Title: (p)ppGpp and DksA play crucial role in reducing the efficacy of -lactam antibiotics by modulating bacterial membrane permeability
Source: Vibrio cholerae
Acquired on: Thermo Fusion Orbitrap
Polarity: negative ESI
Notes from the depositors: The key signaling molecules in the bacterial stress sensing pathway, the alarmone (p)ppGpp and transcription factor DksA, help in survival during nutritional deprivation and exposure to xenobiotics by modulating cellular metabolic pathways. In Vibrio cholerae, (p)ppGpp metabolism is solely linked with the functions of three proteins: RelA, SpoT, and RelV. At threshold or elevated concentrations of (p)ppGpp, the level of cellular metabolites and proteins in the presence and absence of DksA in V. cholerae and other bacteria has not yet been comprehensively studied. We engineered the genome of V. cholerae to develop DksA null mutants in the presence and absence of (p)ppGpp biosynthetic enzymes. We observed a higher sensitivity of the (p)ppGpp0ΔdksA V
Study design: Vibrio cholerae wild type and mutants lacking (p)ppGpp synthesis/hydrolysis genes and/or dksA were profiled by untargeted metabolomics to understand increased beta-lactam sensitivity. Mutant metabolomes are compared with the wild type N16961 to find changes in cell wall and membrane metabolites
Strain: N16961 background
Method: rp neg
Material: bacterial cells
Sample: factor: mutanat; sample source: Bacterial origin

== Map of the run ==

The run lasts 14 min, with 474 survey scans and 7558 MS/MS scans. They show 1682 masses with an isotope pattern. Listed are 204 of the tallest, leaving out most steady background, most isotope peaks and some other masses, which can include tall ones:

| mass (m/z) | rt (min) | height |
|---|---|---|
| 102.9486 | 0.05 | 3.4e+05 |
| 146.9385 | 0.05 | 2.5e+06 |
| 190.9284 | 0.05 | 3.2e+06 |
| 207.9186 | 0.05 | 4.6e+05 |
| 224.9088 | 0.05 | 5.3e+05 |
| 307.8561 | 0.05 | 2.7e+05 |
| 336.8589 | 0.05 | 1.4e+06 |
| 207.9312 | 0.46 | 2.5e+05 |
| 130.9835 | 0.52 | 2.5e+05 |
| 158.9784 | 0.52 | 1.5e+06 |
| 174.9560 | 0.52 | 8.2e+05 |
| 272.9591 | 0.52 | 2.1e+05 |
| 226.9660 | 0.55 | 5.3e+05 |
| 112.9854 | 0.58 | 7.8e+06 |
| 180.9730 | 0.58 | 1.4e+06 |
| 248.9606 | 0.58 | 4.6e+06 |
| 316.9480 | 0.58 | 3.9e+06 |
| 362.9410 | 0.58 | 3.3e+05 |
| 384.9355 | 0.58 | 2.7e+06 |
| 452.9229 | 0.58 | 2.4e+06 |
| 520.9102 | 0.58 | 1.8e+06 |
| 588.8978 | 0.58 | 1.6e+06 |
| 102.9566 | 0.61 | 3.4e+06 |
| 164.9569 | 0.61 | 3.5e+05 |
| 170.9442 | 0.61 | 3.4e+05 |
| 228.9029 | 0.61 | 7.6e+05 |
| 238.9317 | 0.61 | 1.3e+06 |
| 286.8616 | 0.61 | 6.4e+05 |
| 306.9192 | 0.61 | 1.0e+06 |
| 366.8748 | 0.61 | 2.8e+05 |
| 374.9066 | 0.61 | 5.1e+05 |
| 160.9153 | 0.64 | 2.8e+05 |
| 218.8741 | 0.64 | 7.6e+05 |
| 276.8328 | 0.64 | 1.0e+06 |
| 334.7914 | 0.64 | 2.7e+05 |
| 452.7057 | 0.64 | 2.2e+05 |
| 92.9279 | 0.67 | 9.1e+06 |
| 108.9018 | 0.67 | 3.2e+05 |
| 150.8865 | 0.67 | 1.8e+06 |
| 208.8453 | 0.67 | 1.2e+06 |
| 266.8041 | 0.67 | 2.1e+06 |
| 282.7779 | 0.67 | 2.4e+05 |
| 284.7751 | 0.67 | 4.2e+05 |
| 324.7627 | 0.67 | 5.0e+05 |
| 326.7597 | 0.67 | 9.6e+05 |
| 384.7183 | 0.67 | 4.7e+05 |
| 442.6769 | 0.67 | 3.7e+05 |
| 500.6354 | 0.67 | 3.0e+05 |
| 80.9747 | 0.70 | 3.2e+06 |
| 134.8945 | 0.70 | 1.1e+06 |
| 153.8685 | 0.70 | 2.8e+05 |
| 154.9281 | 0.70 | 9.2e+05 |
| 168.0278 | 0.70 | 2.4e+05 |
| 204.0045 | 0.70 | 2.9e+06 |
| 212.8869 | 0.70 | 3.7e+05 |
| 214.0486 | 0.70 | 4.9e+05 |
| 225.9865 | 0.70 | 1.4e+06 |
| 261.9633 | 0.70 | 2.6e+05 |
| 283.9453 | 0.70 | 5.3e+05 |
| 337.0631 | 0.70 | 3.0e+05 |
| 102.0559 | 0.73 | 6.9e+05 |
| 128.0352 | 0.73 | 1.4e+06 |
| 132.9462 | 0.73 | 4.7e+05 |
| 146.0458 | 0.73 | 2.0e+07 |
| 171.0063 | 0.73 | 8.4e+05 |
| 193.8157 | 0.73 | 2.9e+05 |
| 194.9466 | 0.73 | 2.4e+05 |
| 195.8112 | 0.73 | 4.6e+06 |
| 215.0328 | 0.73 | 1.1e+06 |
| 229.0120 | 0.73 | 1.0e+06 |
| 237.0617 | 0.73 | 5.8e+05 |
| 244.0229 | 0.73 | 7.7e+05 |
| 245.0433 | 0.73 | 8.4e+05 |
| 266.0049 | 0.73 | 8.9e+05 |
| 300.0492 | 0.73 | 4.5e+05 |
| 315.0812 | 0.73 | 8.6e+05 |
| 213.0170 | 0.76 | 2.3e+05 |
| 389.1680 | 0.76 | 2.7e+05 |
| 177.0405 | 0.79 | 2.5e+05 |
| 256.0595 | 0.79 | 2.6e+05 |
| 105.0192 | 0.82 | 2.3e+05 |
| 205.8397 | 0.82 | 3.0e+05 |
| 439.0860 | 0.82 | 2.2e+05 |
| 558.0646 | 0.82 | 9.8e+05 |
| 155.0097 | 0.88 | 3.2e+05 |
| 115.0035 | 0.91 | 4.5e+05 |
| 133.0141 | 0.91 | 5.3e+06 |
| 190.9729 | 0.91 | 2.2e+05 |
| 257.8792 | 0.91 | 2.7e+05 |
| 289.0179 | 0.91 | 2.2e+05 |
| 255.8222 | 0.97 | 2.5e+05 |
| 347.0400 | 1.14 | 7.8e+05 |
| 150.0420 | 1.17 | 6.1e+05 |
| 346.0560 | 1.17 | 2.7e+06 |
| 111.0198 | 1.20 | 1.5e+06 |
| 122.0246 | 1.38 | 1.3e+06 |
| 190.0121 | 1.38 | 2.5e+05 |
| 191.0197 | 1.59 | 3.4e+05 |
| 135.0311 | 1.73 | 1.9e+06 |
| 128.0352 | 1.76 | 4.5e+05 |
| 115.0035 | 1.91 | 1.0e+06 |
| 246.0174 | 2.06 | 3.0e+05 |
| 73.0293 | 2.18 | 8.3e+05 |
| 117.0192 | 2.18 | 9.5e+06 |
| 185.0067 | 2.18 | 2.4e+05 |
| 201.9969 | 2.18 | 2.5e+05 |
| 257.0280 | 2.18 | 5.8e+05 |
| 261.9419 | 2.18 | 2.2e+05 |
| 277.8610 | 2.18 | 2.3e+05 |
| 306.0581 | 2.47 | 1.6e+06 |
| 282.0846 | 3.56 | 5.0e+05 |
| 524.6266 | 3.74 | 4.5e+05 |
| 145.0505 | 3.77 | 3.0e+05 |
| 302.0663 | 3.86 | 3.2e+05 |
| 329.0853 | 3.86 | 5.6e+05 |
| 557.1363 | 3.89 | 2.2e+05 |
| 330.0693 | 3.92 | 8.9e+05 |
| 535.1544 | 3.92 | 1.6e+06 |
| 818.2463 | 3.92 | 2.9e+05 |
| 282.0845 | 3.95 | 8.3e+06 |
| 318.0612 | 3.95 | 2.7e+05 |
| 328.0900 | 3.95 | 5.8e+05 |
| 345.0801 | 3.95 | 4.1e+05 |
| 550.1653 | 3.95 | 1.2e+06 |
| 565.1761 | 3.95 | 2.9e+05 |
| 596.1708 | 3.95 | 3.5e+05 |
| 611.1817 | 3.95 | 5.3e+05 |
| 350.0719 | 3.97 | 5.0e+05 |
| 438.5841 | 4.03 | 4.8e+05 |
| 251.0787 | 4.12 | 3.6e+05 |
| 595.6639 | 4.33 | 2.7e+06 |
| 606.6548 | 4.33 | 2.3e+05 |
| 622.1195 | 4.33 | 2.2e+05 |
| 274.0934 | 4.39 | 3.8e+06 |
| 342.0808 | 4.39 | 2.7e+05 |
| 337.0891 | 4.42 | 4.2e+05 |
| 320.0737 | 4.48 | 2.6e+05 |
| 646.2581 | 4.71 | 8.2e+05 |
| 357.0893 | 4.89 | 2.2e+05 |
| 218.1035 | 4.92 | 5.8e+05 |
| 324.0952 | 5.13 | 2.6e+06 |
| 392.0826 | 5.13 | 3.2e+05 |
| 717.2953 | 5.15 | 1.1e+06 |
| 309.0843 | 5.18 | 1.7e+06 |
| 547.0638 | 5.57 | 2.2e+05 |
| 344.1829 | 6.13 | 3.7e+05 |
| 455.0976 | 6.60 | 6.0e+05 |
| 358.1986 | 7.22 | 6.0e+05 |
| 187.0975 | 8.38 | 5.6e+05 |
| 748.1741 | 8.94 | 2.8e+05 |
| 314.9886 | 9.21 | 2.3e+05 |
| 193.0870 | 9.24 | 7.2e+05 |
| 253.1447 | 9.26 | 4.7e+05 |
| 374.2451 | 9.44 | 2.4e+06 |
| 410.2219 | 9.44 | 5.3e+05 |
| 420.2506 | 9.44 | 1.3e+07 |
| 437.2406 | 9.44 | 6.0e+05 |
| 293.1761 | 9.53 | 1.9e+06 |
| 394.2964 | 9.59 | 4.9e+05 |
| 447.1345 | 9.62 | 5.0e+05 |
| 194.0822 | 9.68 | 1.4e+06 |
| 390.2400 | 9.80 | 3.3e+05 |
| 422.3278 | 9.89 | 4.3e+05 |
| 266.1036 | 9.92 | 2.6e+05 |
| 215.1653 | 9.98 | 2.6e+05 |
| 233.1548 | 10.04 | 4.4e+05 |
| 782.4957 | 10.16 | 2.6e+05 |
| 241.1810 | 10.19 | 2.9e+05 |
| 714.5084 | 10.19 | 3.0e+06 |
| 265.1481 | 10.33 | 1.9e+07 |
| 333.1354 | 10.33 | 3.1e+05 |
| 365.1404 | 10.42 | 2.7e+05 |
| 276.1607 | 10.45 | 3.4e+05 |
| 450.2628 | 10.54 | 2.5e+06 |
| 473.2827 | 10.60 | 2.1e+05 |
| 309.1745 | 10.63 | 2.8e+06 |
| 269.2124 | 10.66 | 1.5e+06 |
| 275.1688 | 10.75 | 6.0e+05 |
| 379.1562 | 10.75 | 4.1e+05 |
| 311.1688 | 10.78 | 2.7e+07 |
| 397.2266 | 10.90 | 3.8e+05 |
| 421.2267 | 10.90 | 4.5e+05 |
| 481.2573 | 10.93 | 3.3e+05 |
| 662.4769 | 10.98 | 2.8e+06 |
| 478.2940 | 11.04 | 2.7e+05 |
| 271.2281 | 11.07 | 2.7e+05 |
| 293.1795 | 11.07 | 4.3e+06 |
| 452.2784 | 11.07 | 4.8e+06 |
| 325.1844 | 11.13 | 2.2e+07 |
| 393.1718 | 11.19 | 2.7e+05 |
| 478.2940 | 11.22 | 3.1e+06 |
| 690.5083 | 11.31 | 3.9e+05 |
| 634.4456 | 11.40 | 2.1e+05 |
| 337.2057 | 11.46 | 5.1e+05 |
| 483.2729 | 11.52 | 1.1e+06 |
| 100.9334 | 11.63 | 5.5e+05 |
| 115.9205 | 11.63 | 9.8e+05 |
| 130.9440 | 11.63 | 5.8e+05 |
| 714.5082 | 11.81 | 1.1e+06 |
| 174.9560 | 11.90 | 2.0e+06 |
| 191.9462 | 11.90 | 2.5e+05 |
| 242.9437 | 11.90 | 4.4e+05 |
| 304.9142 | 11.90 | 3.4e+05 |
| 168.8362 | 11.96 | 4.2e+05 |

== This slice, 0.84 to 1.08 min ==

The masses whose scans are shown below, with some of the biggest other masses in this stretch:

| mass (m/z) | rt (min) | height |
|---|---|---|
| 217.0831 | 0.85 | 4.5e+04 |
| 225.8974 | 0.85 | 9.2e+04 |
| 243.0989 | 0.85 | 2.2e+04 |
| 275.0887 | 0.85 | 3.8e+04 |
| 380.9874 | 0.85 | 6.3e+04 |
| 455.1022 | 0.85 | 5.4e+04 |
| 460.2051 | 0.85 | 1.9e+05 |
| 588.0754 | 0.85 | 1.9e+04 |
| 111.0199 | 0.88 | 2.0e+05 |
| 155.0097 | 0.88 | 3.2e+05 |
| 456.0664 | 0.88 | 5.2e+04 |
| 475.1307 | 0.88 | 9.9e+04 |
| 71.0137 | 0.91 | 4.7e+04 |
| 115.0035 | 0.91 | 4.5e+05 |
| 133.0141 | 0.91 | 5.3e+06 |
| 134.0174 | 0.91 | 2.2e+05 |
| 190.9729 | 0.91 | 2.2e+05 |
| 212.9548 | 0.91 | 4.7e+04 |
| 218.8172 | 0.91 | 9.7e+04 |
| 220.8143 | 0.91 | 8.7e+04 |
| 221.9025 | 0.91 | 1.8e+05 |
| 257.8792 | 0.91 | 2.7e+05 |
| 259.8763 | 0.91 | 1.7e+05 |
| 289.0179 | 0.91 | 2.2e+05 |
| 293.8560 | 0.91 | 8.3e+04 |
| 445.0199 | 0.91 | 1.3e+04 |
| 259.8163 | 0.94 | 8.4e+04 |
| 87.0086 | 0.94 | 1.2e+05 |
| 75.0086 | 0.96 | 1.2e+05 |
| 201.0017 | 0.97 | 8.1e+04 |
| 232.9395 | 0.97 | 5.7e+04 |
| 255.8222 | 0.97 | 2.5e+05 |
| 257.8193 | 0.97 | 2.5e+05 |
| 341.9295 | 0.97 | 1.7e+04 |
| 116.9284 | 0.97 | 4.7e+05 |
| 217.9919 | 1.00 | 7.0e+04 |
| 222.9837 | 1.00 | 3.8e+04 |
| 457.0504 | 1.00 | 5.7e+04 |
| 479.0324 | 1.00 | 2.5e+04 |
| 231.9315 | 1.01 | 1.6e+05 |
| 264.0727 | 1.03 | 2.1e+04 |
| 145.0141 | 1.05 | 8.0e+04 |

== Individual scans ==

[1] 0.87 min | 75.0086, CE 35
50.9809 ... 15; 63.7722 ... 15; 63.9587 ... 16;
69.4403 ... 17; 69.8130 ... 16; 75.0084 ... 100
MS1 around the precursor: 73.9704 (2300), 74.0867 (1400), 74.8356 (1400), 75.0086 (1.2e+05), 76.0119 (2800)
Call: Tentative composition C2H3O3-. May be an in-source fragment.

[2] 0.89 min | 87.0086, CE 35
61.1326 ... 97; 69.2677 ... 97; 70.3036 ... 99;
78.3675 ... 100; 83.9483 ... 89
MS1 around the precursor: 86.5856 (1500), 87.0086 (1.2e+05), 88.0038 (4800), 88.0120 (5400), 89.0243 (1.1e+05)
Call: Tentative composition C3H3O3-. This ion alone may not settle the call. Much of the strong signal is not assigned to this ion.

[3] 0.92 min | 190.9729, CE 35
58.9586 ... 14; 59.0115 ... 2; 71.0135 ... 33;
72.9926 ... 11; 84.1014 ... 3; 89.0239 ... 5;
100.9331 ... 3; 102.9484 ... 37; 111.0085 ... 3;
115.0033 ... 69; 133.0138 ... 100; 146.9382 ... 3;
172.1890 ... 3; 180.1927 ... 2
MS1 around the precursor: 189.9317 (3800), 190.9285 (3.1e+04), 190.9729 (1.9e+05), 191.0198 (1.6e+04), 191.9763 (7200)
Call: Composition C3H5NaO6P-; not identified further. This ion alone may not settle the call. Much of the strong signal is not assigned to this ion.

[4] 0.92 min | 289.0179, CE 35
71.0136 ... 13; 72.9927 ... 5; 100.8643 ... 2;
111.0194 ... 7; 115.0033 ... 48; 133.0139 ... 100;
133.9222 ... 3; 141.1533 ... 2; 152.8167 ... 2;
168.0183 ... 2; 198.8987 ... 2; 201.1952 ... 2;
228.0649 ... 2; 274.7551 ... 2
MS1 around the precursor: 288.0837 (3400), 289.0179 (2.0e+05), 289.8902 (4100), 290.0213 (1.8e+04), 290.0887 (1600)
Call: Tentative composition C10H9O10-. (p = 0.56).
Annotated peaks:
- m/z 133.0139 C4H5O5-
- m/z 115.0033 C4H3O4-
- m/z 72.9927 C2HO3-
- m/z 71.0136 C3H3O2-
Chance of each structure for C10H10O10 [M-H]-:
- O=CCC1(O)CC(=O)OC(C(=O)O)CC(=O)OOC1=O, p=0.10
- 1,4,7,10,13-pentaoxacyclopentadecane-2,5,8,11,14-pentone, O=C1COC(=O)COC(=O)COC(=O)COC(=O)CO1, p=0.04
- something else, p=0.86

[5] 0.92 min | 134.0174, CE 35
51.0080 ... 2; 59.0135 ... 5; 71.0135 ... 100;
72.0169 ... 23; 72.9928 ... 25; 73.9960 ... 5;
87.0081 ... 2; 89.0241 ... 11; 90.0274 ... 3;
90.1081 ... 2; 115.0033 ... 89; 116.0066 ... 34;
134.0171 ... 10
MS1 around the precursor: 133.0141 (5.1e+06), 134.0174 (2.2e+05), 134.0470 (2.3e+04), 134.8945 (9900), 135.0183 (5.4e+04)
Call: [M-H]- of C4H6O5, probably Malic acid, O=C(O)CC(O)C(=O)O. The selected precursor is its M+1 isotope peak. (p = 0.77)

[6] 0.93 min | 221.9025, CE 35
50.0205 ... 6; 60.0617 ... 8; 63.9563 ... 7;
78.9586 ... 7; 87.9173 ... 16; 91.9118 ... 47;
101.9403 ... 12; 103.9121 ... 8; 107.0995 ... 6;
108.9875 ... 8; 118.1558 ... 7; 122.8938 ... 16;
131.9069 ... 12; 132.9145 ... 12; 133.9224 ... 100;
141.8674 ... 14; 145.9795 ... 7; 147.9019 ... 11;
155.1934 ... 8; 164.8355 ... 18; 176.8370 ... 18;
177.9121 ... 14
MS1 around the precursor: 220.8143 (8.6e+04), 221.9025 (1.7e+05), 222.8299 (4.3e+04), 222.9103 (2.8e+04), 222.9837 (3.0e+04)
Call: Likely inorganic or metal-containing ion. (p = 0.80)

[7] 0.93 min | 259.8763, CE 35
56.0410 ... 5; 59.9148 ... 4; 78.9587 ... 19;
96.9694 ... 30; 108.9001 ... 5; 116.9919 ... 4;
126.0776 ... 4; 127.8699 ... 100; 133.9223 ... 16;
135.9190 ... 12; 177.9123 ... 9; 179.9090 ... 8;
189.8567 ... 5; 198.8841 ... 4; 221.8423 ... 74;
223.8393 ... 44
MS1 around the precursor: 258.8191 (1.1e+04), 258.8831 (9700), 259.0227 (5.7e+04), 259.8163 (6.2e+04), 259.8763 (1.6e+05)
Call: Likely inorganic or metal-containing ion. (p = 0.80)

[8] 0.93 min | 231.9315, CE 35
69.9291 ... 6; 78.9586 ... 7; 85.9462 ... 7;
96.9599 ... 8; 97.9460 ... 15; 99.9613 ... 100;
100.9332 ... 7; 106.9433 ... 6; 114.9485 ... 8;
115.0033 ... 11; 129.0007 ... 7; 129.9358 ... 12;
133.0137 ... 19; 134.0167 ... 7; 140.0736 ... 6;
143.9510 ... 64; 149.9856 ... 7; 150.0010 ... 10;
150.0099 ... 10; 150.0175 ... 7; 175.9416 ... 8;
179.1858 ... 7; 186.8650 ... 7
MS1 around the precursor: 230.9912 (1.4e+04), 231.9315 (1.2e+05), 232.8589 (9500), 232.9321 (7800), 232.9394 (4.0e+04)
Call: Likely inorganic or metal-containing ion. (p = 0.80)

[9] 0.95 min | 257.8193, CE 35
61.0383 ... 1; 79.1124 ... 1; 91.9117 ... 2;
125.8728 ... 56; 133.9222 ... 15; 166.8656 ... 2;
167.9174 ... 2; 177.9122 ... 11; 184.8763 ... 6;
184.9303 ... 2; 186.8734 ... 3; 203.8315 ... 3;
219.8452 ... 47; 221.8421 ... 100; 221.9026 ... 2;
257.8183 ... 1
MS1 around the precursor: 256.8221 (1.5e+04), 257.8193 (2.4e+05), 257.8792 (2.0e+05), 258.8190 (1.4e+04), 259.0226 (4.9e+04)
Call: Likely inorganic or metal-containing ion. (p = 0.80)

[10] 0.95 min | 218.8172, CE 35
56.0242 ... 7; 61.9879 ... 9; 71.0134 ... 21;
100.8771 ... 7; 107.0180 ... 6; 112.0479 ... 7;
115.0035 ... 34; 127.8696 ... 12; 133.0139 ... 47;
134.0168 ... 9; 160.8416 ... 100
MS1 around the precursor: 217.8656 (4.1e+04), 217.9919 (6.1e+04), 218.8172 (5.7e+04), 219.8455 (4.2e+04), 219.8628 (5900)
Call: Likely inorganic or metal-containing ion. This scan alone may not settle the call. (p = 0.78)

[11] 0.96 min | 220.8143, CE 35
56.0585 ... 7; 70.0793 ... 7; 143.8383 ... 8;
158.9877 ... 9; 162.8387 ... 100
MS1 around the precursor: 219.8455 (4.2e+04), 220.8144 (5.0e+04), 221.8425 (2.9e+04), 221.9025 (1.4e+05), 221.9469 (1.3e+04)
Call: Likely inorganic or metal-containing ion. (p = 0.65)

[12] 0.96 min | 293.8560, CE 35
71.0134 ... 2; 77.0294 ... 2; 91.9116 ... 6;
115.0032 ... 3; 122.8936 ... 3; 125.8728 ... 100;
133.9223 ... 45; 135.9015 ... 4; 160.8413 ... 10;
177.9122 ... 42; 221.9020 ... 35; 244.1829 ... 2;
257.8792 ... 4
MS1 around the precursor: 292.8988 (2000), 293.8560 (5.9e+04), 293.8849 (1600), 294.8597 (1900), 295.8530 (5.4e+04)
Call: Likely inorganic or metal-containing ion. (p = 0.80)

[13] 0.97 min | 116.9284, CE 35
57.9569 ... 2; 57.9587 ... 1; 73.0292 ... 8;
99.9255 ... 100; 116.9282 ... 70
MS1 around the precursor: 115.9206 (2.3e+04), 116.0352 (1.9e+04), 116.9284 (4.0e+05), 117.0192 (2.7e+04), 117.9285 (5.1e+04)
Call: Likely inorganic or metal-containing ion. (p = 0.65)

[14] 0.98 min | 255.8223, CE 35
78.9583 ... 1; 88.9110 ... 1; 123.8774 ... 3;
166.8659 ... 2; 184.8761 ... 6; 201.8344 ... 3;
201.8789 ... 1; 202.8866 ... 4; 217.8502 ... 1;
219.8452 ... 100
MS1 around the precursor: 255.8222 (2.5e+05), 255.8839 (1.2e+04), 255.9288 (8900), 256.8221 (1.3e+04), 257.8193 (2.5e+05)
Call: Likely inorganic or metal-containing ion. (p = 0.80)

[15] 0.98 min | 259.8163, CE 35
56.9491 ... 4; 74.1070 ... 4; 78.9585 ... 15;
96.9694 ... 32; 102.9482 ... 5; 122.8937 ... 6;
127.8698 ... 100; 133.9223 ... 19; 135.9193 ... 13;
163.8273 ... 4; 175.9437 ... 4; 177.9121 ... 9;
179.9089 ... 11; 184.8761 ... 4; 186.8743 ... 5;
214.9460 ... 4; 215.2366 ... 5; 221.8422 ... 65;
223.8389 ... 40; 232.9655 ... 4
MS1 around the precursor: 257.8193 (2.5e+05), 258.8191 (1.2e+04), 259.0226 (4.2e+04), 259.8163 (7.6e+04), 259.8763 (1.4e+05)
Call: Likely inorganic or metal-containing ion. (p = 0.80) The spectrum may be mixed.

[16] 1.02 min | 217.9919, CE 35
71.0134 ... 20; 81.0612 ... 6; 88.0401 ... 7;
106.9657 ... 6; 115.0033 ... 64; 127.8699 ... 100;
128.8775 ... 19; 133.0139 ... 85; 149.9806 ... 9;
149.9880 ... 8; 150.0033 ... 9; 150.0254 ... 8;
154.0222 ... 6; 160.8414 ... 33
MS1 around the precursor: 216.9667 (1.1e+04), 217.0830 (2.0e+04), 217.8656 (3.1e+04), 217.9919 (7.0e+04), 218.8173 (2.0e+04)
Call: No annotation.

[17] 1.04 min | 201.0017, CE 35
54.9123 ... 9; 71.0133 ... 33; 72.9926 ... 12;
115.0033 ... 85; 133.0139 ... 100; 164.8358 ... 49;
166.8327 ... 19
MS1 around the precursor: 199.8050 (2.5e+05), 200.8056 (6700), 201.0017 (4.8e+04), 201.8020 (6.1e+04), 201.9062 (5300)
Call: [M-H+HCOONa]- of C4H6O5, probably Malic acid, O=C(O)CC(O)C(=O)O. This ion alone may not settle the call. (p = 0.77).
Annotated peaks:
- m/z 133.0139 C4H5O5- (CHNaO2 lost)
- m/z 115.0033 C4H3O4- (CH3NaO3 lost)
- m/z 72.9926 C2HO3-
- m/z 71.0133 C3H3O2-

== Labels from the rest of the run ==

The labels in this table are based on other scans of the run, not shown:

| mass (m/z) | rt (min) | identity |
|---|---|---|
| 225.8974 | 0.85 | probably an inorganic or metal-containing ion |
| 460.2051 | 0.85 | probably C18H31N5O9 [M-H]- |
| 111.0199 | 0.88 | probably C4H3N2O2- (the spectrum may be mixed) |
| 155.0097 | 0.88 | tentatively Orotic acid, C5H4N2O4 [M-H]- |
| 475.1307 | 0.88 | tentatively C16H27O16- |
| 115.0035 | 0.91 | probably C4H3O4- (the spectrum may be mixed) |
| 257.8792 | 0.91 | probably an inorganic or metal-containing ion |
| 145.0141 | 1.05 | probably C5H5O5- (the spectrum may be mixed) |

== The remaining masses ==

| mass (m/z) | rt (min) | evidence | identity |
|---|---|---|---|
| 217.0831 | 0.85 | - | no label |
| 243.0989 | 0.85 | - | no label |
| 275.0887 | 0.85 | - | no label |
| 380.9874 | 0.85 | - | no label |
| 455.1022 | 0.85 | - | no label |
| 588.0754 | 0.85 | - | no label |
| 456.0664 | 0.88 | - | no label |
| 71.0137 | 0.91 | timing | probably an in-source fragment of the molecule that gives 201.0017 (likely Malic acid) |
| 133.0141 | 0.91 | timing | probably [M-H]- of the molecule that gives 201.0017 (likely Malic acid) |
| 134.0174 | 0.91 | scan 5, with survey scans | probably an isotope peak of 133.0141 |
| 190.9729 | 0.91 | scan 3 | probably C3H5NaO6P- (the spectrum may be mixed) |
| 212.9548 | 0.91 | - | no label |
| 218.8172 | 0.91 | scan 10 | probably an inorganic or metal-containing ion |
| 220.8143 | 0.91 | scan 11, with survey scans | probably an isotope peak of 218.8172 |
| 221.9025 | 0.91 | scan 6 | probably an inorganic or metal-containing ion |
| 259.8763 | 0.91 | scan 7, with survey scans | probably an isotope peak of 257.8792 |
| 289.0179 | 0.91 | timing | probably [2M+Na-2H]- of the molecule that gives 201.0017 (likely Malic acid) |
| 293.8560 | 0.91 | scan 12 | probably an inorganic or metal-containing ion |
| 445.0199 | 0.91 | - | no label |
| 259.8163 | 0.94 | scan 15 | probably an inorganic or metal-containing ion |
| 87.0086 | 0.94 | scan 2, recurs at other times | tentatively C3H3O3- (the spectrum may be mixed) (perhaps background, or a peak's tail) |
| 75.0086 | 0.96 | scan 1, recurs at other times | tentatively C2H3O3- (perhaps background, or a peak's tail) |
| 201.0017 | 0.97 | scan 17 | likely Malic acid, C4H6O5 [M-H+HCOONa]- |
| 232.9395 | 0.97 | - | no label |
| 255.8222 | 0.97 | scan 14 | probably an inorganic or metal-containing ion |
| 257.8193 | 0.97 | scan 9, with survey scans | probably an isotope peak of 255.8222 |
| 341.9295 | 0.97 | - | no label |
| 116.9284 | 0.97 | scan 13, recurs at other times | probably an inorganic or metal-containing ion (perhaps background, or a peak's tail) |
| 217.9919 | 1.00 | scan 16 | no label |
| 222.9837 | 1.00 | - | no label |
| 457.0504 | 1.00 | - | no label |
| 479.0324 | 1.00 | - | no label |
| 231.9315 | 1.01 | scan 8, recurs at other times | probably an inorganic or metal-containing ion (perhaps background, or a peak's tail) |
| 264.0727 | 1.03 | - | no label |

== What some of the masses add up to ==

- At 0.97 min, 4 masses probably come from one molecule, likely Malic acid (C4H6O5): 201.0017 [M-H+HCOONa]-, 133.0141 [M-H]-, 289.0179 [2M+Na-2H]- and 71.0137 fragment.